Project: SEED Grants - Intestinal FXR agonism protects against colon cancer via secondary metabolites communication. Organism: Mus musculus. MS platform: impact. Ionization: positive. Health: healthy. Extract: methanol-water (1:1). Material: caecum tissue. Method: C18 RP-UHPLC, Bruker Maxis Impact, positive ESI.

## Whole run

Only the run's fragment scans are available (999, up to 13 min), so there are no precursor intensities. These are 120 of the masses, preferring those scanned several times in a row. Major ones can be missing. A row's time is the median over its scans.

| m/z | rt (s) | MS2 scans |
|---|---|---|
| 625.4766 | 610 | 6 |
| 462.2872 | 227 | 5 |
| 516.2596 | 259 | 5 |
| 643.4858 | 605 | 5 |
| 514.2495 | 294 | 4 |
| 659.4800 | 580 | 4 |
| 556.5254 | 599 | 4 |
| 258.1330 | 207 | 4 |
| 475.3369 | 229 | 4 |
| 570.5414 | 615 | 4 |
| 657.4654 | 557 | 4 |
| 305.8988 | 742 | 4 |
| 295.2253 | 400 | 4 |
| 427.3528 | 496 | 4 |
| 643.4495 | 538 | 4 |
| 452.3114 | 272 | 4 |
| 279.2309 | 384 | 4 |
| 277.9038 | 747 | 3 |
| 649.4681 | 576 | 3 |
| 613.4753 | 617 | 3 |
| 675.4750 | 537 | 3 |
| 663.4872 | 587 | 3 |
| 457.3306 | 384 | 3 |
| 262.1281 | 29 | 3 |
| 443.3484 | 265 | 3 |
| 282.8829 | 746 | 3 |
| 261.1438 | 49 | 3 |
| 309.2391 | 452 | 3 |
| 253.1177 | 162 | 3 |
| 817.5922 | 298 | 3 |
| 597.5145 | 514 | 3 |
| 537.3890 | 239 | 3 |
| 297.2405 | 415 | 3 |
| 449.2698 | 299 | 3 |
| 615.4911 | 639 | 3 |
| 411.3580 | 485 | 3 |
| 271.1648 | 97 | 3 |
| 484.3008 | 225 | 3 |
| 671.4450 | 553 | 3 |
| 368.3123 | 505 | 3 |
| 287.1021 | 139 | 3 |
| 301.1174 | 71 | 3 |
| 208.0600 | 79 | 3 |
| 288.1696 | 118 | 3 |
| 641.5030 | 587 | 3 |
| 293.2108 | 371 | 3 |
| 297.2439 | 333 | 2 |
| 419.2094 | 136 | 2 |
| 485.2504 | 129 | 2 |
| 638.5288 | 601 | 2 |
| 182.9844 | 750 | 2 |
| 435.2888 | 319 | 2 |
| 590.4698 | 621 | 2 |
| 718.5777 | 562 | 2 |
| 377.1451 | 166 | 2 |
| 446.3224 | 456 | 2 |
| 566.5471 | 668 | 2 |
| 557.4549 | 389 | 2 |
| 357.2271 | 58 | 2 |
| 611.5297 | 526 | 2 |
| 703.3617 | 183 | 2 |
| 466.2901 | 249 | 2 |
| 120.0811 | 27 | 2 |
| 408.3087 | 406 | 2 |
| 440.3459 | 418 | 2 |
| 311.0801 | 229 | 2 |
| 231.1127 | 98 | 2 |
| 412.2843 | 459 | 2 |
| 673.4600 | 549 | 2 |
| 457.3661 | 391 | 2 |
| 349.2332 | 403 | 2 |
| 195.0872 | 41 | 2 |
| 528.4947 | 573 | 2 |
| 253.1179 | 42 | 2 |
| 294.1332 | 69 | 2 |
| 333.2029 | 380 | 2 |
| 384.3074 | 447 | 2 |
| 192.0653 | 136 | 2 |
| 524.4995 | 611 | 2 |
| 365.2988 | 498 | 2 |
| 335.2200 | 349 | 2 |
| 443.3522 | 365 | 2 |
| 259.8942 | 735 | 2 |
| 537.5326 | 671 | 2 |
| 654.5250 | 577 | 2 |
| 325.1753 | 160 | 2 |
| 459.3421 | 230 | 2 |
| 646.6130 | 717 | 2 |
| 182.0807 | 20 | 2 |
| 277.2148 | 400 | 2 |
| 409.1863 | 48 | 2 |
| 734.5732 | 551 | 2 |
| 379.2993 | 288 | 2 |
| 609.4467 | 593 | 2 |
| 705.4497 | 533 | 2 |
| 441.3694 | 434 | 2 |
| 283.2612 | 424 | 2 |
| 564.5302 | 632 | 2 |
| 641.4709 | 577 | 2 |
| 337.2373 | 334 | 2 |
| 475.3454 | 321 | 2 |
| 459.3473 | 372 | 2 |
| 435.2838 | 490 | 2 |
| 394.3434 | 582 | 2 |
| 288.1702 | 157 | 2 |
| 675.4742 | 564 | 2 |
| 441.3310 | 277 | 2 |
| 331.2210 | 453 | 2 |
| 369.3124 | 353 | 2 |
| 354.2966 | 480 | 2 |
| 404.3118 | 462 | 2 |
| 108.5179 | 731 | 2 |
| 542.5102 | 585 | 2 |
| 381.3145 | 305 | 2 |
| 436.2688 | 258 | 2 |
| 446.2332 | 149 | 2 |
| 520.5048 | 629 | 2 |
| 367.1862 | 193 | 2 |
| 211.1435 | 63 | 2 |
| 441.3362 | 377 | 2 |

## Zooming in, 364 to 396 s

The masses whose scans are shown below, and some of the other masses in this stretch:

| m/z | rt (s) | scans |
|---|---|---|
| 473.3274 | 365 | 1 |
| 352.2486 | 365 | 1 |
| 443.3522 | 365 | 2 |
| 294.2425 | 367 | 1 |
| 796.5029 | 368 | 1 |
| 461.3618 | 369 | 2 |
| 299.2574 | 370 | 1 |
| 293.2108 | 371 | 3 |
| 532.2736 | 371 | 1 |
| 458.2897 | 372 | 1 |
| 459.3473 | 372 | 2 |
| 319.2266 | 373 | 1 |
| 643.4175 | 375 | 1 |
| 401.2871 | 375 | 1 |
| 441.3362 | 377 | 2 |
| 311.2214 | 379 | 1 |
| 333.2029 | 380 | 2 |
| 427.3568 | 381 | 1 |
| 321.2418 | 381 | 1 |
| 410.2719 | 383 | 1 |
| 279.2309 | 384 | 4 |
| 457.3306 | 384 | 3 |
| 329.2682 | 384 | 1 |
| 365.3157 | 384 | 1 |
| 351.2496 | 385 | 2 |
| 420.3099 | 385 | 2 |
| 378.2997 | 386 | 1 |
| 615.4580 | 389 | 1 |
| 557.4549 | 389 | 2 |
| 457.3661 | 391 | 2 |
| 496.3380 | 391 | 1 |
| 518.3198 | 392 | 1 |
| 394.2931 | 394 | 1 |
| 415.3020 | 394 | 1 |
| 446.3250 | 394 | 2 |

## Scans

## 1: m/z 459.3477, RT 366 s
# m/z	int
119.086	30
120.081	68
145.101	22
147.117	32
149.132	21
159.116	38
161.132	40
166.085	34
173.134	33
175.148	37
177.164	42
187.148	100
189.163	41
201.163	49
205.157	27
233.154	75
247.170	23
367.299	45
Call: Unassigned.

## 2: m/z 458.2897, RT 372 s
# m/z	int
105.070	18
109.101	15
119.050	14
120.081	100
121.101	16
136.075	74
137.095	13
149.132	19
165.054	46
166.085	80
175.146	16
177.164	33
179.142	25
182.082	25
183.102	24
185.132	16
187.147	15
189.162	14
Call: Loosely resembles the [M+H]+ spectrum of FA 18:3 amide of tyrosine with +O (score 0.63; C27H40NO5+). Candidate ion formulas, none certain: C24H44NO5S+ 0.54; C27H40NO5+ 0.25. Assuming C24H44NO5S+: peaks explained: 189.162 C14H21+, 187.147 C14H19+, 185.132 C14H17+, 183.102 C10H15O3+, 179.142 C12H19O+, 177.164 C13H21+, 175.146 C13H19+, 166.085 C9H12NO2+, 165.054 C9H9O3+, 149.132 C11H17+, 137.095 C9H13O+, 136.075 C8H10NO+, 121.101 C9H13+, 120.081 C8H10N+, 119.050 C8H7O+, 109.101 C8H13+, 105.070 C8H9+.

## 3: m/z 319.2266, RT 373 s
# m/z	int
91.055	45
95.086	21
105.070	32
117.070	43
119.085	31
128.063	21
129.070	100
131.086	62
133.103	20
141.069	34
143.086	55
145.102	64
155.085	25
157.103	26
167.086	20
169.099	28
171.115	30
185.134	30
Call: Ion formula C20H31O3+; adduct and structure open.
Peak assignments: 91.055 C7H7+ | 95.086 C7H11+ | 105.070 C8H9+ | 117.070 C9H9+ | 119.085 C9H11+ | 129.070 C10H9+ | 131.086 C10H11+ | 141.069 C11H9+ | 143.086 C11H11+ | 145.102 C11H13+ | 155.085 C12H11+ | 167.086 C13H11+ | 169.099 C13H13+ | 171.115 C13H15+

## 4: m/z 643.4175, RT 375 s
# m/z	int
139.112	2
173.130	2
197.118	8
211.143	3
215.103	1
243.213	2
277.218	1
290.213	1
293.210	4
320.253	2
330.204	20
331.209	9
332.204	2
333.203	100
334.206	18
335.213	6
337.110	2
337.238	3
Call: Best ion formula, uncertain: C36H60NaO8+.
Peak assignments: 197.118 C11H17O3+

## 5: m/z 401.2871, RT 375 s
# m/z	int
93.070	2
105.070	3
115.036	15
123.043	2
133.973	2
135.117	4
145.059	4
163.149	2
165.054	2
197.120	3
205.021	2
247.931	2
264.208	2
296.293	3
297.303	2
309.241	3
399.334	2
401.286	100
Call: By mass alone: 163.149 C12H19+, 135.117 C10H15+, 93.070 C7H9+.

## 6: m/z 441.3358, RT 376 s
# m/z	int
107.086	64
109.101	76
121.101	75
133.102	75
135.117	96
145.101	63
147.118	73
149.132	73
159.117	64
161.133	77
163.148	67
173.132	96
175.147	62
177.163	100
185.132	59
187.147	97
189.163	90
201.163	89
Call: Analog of Betulonic acid (C=C(C)C1CCC2(C(=O)O)CCC3(C)C(CCC4C5(C)CCC(=O)C(C)(C)C5CCC43C)C12); mass difference -14.0157, -CH2. That gives C29H44O3 ([M+H]+). The link is tentative.
Peak assignments: 107.086 C8H11+ | 109.101 C8H13+ | 121.101 C9H13+ | 133.102 C10H13+ | 135.117 C10H15+ | 145.101 C11H13+ | 147.118 C11H15+ | 149.132 C11H17+ | 159.117 C12H15+ | 161.133 C12H17+ | 163.148 C12H19+ | 173.132 C13H17+ | 175.147 C13H19+ | 177.163 C13H21+ | 185.132 C14H17+ | 187.147 C14H19+ | 189.163 C14H21+ | 201.163 C15H21+

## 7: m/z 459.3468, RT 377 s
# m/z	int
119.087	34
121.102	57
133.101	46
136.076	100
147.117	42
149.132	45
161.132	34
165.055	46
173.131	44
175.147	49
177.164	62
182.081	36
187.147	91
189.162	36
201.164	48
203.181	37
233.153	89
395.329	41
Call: Likely formula C29H46O4 ([M+H]+, ion C29H47O4+).
Peak assignments: 119.087 C9H11+ | 121.102 C9H13+ | 133.101 C10H13+ | 147.117 C11H15+ | 149.132 C11H17+ | 161.132 C12H17+ | 165.055 C9H9O3+ | 173.131 C13H17+ | 175.147 C13H19+ | 177.164 C13H21+ | 187.147 C14H19+ | 189.162 C14H21+ | 201.164 C15H21+ | 203.181 C15H23+ | 233.153 C15H21O2+ | 395.329 C28H43O+ loss of CH2O2 + H2O

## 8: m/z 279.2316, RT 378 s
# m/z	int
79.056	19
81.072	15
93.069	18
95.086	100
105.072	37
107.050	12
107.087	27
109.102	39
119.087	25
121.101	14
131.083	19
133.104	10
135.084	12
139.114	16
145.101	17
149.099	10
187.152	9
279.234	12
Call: Best ion formula, uncertain: C18H31O2+. A better scan would help confirm this.
Peak assignments: 93.069 C7H9+ | 95.086 C7H11+ | 107.050 C7H7O+ | 109.102 C8H13+ | 119.087 C9H11+ | 121.101 C9H13+ | 131.083 C10H11+ | 145.101 C11H13+ | 279.234 C18H31O2+ (precursor)

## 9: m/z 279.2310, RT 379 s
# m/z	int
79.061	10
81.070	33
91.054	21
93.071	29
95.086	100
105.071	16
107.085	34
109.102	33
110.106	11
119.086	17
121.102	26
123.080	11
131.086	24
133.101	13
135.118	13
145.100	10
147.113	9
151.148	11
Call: Probably FA 18:3, C18H30O2, as [M+H]+.
Peak assignments: 81.070 C6H9+ | 91.054 C7H7+ | 93.071 C7H9+ | 95.086 C7H11+ | 105.071 C8H9+ | 107.085 C8H11+ | 109.102 C8H13+ | 119.086 C9H11+ | 121.102 C9H13+ | 123.080 C8H11O+ | 131.086 C10H11+ | 133.101 C10H13+ | 135.118 C10H15+ | 145.100 C11H13+ | 151.148 C11H19+

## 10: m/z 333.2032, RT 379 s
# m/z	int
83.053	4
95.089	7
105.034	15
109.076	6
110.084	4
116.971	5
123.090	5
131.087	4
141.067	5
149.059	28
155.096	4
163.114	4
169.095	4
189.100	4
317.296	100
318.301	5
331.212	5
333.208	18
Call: Best ion formula, uncertain: C18H30NaO4+. Another ion of the same compound would help confirm this. Much of the strong signal is not assigned to this ion.

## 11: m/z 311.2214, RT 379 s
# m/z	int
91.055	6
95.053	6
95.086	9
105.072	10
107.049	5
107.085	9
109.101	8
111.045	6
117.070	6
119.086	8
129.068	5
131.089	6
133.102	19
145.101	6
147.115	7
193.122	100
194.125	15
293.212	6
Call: Best ion formula, uncertain: C18H31O4+.
Peak assignments: 91.055 C7H7+ | 95.086 C7H11+ | 107.049 C7H7O+ | 107.085 C8H11+ | 109.101 C8H13+ | 111.045 C6H7O2+ | 117.070 C9H9+ | 119.086 C9H11+ | 129.068 C10H9+ | 133.102 C10H13+ | 145.101 C11H13+ | 147.115 C11H15+ | 193.122 C12H17O2+ | 293.212 C18H29O3+ loss of H2O

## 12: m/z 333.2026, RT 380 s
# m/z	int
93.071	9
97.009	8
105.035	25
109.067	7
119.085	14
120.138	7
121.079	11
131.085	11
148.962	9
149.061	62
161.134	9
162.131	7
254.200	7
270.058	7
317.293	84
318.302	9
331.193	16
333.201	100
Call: Best ion formula, uncertain: C18H30NaO4+. Another ion of the same compound would help confirm this.

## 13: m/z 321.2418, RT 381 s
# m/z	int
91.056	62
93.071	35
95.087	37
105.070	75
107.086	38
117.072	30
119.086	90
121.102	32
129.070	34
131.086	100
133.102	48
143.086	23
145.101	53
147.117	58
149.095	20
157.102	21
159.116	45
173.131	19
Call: Likely formula C20H32O3 ([M+H]+, ion C20H33O3+).
Peak assignments: 91.056 C7H7+ | 93.071 C7H9+ | 95.087 C7H11+ | 105.070 C8H9+ | 107.086 C8H11+ | 119.086 C9H11+ | 121.102 C9H13+ | 129.070 C10H9+ | 131.086 C10H11+ | 133.102 C10H13+ | 143.086 C11H11+ | 145.101 C11H13+ | 147.117 C11H15+ | 149.095 C10H13O+ | 157.102 C12H13+ | 159.116 C12H15+ | 173.131 C13H17+

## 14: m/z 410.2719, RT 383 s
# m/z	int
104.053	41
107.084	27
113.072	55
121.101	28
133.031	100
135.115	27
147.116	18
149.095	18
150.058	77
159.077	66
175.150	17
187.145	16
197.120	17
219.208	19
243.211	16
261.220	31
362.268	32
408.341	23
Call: Likely formula C23H39NO3S ([M+H]+, ion C23H40NO3S+). Class: Carboxylic acids and derivatives.
Peak assignments: 104.053 C4H10NS+ | 107.084 C8H11+ | 121.101 C9H13+ | 133.031 C5H9O2S+ | 135.115 C10H15+ | 147.116 C11H15+ | 149.095 C10H13O+ | 150.058 C5H12NO2S+ | 175.150 C10H23S+ | 187.145 C14H19+ | 219.208 C16H27+ | 261.220 C18H29O+ | 362.268 C22H36NO3+ loss of CH4S

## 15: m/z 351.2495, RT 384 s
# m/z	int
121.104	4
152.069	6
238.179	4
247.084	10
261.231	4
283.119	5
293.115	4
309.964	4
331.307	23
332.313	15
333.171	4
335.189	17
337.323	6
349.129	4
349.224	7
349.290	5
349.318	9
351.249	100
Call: Ion formula C19H36NaO4+; adduct and structure open. Another ion of the same compound would help confirm this.

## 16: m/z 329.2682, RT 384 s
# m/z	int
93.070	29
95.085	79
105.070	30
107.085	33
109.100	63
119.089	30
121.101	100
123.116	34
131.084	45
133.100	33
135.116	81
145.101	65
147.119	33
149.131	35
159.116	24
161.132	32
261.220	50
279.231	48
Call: A weak lead: FA 18:1;O2 methyl ester, C19H36O4, [M+H]+.
Peak assignments: 93.070 C7H9+ | 95.085 C7H11+ | 105.070 C8H9+ | 107.085 C8H11+ | 109.100 C8H13+ | 121.101 C9H13+ | 123.116 C9H15+ | 131.084 C10H11+ | 133.100 C10H13+ | 135.116 C10H15+ | 145.101 C11H13+ | 149.131 C11H17+ | 159.116 C12H15+ | 161.132 C12H17+ | 261.220 C18H29O+ | 279.231 C18H31O2+

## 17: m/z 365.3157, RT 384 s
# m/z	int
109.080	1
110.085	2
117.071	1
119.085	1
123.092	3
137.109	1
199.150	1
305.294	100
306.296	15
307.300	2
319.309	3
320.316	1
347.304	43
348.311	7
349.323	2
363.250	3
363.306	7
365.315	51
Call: Likely formula C22H40N2O2 ([M+H]+, ion C22H41N2O2+).
Peak assignments: 305.294 C20H37N2+ loss of C2H4O2 | 347.304 C22H39N2O+ loss of H2O | 365.315 C22H41N2O2+ (precursor)

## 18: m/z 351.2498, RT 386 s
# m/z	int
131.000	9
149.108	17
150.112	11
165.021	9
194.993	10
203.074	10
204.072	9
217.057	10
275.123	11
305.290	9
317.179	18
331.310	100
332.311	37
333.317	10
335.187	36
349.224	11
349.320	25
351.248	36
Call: Elutes with scan 16, and the two masses fit one molecule, C19H36O4, as [M+H]+ there and [M+Na]+ here. That would make the ion C19H36NaO4+.

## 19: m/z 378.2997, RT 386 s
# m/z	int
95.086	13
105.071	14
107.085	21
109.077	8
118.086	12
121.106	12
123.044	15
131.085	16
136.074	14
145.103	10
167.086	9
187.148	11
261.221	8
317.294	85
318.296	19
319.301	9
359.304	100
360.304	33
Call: Best ion formula, uncertain: C23H40NO3+. A better scan would help confirm this.

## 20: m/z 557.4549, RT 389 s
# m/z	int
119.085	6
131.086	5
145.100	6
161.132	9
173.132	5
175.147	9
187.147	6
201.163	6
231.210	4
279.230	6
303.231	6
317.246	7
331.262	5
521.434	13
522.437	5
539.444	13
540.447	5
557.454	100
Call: Best ion formula, uncertain: C36H61O4+.
Peak assignments: 119.085 C9H11+ | 131.086 C10H11+ | 145.100 C11H13+ | 161.132 C12H17+ | 173.132 C13H17+ | 175.147 C13H19+ | 187.147 C14H19+ | 201.163 C15H21+ | 231.210 C17H27+ | 279.230 C18H31O2+ | 303.231 C20H31O2+ | 317.246 C21H33O2+ | 331.262 C22H35O2+ | 521.434 C36H57O2+ loss of 2 H2O | 539.444 C36H59O3+ loss of H2O | 557.454 C36H61O4+ (precursor)

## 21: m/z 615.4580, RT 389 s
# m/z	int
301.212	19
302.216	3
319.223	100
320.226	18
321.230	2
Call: Ion formula C36H64NaO6+; adduct and structure open.

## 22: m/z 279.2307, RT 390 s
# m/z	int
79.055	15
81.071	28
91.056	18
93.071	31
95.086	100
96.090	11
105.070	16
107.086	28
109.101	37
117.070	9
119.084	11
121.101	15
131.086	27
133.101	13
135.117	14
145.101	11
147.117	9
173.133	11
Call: Ion formula C18H31O2+; adduct and structure open.
Peak assignments: 79.055 C6H7+ | 81.071 C6H9+ | 91.056 C7H7+ | 93.071 C7H9+ | 95.086 C7H11+ | 105.070 C8H9+ | 107.086 C8H11+ | 109.101 C8H13+ | 117.070 C9H9+ | 119.084 C9H11+ | 121.101 C9H13+ | 131.086 C10H11+ | 133.101 C10H13+ | 135.117 C10H15+ | 145.101 C11H13+ | 147.117 C11H15+

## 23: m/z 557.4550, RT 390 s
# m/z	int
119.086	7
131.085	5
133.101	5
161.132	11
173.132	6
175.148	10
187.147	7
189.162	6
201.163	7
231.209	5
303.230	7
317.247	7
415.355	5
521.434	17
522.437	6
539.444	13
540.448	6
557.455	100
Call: Best ion formula, uncertain: C36H61O4+.
Peak assignments: 119.086 C9H11+ | 131.085 C10H11+ | 133.101 C10H13+ | 161.132 C12H17+ | 173.132 C13H17+ | 175.148 C13H19+ | 187.147 C14H19+ | 189.162 C14H21+ | 201.163 C15H21+ | 231.209 C17H27+ | 303.230 C20H31O2+ | 317.247 C21H33O2+ | 415.355 C28H47O2+ | 521.434 C36H57O2+ loss of 2 H2O | 539.444 C36H59O3+ loss of H2O | 557.455 C36H61O4+ (precursor)

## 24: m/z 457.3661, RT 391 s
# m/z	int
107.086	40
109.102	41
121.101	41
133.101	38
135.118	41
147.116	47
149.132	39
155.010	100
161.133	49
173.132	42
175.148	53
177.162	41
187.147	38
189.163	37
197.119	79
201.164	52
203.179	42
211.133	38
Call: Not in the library, but it fragments like Soyaspongenol C (CC1(C)C=CC2(C)CCC3(C)C(=CCC4C5(C)CCC(O)C(C)(CO)C5CCC43C)C2C1) offset by +15.9949 = +O. Likely C30H48O3, observed as [M+H]+. The formula is firmer than the structure.
Peak assignments: 107.086 C8H11+ | 109.102 C8H13+ | 121.101 C9H13+ | 133.101 C10H13+ | 135.118 C10H15+ | 147.116 C11H15+ | 149.132 C11H17+ | 161.133 C12H17+ | 173.132 C13H17+ | 175.148 C13H19+ | 177.162 C13H21+ | 187.147 C14H19+ | 189.163 C14H21+ | 201.164 C15H21+ | 203.179 C15H23+

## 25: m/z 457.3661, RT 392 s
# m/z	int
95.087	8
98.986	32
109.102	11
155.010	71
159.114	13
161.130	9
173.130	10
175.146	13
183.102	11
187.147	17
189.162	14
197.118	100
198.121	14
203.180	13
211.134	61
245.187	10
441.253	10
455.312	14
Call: Best ion formula, uncertain: C30H49O3+.
Peak assignments: 95.087 C7H11+ | 109.102 C8H13+ | 161.130 C12H17+ | 173.130 C13H17+ | 175.146 C13H19+ | 183.102 C10H15O3+ | 187.147 C14H19+ | 189.162 C14H21+ | 197.118 C11H17O3+ | 203.180 C15H23+ | 211.134 C12H19O3+ | 245.187 C17H25O+

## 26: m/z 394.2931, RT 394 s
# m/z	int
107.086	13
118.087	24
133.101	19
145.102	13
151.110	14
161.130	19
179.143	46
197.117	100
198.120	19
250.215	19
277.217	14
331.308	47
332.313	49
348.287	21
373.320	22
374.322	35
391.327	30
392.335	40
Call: Best ion formula, uncertain: C23H40NO4+.
Peak assignments: 107.086 C8H11+ | 133.101 C10H13+ | 145.102 C11H13+ | 151.110 C10H15O+ | 179.143 C12H19O+ | 197.117 C11H17O3+ | 250.215 C16H28NO+ | 277.217 C18H29O2+ | 348.287 C22H38NO2+ loss of CH2O2

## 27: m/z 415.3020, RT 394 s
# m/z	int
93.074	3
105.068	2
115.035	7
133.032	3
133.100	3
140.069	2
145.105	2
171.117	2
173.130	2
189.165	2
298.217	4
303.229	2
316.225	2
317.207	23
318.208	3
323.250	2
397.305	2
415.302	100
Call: Likely formula C21H44O6 ([M+Na]+, ion C21H44NaO6+). A better scan would help confirm this.
Peak assignments: 115.035 C3H8NaO3+ | 171.117 C13H15+ | 189.165 C14H21+ | 415.302 C21H44NaO6+ (precursor)

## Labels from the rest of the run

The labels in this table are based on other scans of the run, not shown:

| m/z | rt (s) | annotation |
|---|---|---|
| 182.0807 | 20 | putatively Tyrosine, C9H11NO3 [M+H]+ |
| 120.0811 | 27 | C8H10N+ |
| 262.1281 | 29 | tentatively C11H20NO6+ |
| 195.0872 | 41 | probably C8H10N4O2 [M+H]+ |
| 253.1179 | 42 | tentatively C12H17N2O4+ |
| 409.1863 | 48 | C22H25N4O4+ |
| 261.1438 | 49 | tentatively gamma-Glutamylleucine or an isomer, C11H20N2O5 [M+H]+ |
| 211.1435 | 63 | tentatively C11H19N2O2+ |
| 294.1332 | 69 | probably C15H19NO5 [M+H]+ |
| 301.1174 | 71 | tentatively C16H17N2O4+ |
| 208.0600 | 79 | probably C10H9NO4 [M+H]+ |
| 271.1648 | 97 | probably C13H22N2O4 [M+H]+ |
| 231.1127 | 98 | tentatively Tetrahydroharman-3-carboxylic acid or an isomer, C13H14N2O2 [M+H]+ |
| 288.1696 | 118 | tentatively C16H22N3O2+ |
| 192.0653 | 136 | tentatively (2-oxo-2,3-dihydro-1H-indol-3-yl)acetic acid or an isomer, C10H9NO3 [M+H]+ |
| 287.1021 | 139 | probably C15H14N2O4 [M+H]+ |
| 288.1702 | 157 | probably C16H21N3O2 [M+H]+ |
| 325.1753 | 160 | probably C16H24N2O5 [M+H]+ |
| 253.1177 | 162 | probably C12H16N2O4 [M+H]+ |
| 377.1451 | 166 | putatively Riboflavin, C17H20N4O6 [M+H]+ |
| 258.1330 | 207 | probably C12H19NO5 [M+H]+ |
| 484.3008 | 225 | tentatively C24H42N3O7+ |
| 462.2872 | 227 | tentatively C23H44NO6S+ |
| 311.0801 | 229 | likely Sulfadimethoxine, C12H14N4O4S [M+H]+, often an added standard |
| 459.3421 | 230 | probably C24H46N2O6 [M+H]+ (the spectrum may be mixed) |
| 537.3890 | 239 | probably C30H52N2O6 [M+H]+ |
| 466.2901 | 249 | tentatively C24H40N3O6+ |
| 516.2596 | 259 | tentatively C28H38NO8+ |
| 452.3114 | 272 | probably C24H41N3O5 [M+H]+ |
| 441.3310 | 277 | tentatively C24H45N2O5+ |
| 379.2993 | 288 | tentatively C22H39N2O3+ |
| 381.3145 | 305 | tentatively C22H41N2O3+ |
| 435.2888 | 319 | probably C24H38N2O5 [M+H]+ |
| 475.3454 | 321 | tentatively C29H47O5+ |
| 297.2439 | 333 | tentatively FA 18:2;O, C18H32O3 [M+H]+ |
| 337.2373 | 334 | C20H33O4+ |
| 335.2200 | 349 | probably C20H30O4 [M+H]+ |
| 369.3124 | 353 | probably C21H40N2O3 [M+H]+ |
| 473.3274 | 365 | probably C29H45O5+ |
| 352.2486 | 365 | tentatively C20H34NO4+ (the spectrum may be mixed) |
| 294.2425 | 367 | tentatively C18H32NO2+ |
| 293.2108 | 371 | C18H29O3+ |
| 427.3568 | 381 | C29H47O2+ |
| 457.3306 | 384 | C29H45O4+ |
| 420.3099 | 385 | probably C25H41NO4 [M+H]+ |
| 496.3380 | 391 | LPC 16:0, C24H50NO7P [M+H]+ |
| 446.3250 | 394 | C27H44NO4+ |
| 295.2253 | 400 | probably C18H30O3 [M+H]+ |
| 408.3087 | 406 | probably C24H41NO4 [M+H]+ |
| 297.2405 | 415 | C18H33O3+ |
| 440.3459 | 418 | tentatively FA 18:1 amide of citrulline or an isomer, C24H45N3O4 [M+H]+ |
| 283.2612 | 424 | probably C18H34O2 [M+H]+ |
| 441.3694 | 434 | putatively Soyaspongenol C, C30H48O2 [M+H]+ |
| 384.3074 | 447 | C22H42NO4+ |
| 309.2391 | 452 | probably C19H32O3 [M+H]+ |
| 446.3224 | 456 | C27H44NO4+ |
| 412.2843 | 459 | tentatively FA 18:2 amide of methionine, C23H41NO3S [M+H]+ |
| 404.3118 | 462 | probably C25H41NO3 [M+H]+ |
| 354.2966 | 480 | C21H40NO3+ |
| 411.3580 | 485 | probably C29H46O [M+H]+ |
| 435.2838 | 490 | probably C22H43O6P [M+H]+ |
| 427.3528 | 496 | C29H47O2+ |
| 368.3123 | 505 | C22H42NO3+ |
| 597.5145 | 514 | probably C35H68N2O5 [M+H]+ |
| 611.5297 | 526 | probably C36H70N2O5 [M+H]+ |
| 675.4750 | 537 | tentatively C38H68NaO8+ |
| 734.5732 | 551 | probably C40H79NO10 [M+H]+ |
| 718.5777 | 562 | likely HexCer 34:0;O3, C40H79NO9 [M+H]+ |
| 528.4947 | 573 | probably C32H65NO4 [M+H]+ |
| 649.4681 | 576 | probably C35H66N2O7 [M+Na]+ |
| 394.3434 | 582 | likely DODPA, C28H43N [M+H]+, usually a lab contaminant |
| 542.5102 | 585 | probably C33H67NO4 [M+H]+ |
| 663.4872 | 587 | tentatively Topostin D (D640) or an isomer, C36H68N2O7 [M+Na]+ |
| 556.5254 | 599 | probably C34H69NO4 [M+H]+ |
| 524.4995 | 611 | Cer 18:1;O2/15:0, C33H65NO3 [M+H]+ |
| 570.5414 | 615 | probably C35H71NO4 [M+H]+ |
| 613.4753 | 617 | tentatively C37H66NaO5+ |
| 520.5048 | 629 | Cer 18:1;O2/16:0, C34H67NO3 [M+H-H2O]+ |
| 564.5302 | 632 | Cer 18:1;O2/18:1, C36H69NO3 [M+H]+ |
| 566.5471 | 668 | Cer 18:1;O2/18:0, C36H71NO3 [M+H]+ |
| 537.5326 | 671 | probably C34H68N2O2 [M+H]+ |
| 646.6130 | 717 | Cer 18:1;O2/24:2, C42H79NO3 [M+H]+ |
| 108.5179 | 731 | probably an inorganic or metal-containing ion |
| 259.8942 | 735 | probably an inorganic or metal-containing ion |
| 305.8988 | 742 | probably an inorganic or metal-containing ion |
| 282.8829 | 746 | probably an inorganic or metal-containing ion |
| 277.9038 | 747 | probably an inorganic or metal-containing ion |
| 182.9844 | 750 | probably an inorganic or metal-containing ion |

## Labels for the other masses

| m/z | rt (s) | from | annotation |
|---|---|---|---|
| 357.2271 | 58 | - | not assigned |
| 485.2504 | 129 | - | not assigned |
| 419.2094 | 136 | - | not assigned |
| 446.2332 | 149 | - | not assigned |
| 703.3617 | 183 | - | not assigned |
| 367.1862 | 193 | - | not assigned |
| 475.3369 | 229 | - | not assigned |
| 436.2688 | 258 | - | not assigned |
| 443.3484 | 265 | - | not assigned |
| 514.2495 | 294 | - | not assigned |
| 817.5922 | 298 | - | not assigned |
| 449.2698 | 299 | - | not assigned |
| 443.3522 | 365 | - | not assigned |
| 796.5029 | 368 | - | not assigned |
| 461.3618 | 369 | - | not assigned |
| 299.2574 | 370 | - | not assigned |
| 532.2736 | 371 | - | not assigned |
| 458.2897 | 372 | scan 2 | not assigned |
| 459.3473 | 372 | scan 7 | probably C29H46O4 [M+H]+ |
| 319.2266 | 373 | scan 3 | C20H31O3+ |
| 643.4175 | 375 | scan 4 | tentatively C36H60NaO8+ |
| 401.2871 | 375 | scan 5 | not assigned |
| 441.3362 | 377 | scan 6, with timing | probably [M+H-H2O]+ of the molecule that gives 459.3473 (C29H46O4) |
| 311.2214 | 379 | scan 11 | tentatively C18H31O4+ |
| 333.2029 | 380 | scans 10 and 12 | tentatively C18H30NaO4+ (the spectrum may be mixed) |
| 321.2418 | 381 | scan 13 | probably C20H32O3 [M+H]+ |
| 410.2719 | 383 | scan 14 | probably C23H39NO3S [M+H]+ |
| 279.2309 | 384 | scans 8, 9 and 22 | likely FA 18:3, C18H30O2 [M+H]+ |
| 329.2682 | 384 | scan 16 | tentatively FA 18:1;O2 methyl ester, C19H36O4 [M+H]+ |
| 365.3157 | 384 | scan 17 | probably C22H40N2O2 [M+H]+ |
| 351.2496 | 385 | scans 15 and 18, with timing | probably [M+Na]+ of the molecule that gives 329.2682 (tentatively FA 18:1;O2 methyl ester) |
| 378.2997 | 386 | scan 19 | tentatively C23H40NO3+ |
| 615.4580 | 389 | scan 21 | C36H64NaO6+ |
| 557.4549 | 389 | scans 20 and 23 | tentatively C36H61O4+ |
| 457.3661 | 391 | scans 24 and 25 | probably C30H48O3 [M+H]+ |
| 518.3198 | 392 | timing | probably [M+Na]+ of the molecule that gives 496.3380 (LPC 16:0) |
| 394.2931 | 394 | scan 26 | tentatively C23H40NO4+ |
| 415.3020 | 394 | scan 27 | probably C21H44O6 [M+Na]+ |
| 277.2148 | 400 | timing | probably [M+H-H2O]+ of the molecule that gives 295.2253 (C18H30O3) |
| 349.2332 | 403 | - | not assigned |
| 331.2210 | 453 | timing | probably [M+Na]+ of the molecule that gives 309.2391 (C19H32O3) |
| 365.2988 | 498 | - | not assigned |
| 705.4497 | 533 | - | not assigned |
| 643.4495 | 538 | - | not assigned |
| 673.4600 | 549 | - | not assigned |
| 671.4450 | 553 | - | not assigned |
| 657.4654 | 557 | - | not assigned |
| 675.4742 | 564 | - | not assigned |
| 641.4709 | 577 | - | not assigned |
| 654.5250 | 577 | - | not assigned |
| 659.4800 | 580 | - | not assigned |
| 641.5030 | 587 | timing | probably [M+H]+ of the molecule that gives 663.4872 (tentatively Topostin D (D640) or an isomer) |
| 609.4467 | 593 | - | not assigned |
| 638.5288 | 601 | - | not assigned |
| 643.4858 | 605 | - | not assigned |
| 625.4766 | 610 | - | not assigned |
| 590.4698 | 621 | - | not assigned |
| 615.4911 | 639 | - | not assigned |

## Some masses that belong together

- At 372 s, 2 masses probably come from one molecule, C29H46O4: 459.3473 [M+H]+ and 441.3362 [M+H-H2O]+.
- At 384 s, 2 masses probably come from one molecule, tentatively FA 18:1;O2 methyl ester (C19H36O4): 329.2682 [M+H]+ and 351.2496 [M+Na]+.
- At 391 s, 2 masses probably come from one molecule, LPC 16:0 (C24H50NO7P): 496.3380 [M+H]+ and 518.3198 [M+Na]+.
- At 400 s, 2 masses probably come from one molecule, C18H30O3: 295.2253 [M+H]+ and 277.2148 [M+H-H2O]+.
- At 452 s, 2 masses probably come from one molecule, C19H32O3: 309.2391 [M+H]+ and 331.2210 [M+Na]+.
- At 587 s, 2 masses probably come from one molecule, tentatively Topostin D (D640) or an isomer (C36H68N2O7): 663.4872 [M+Na]+ and 641.5030 [M+H]+.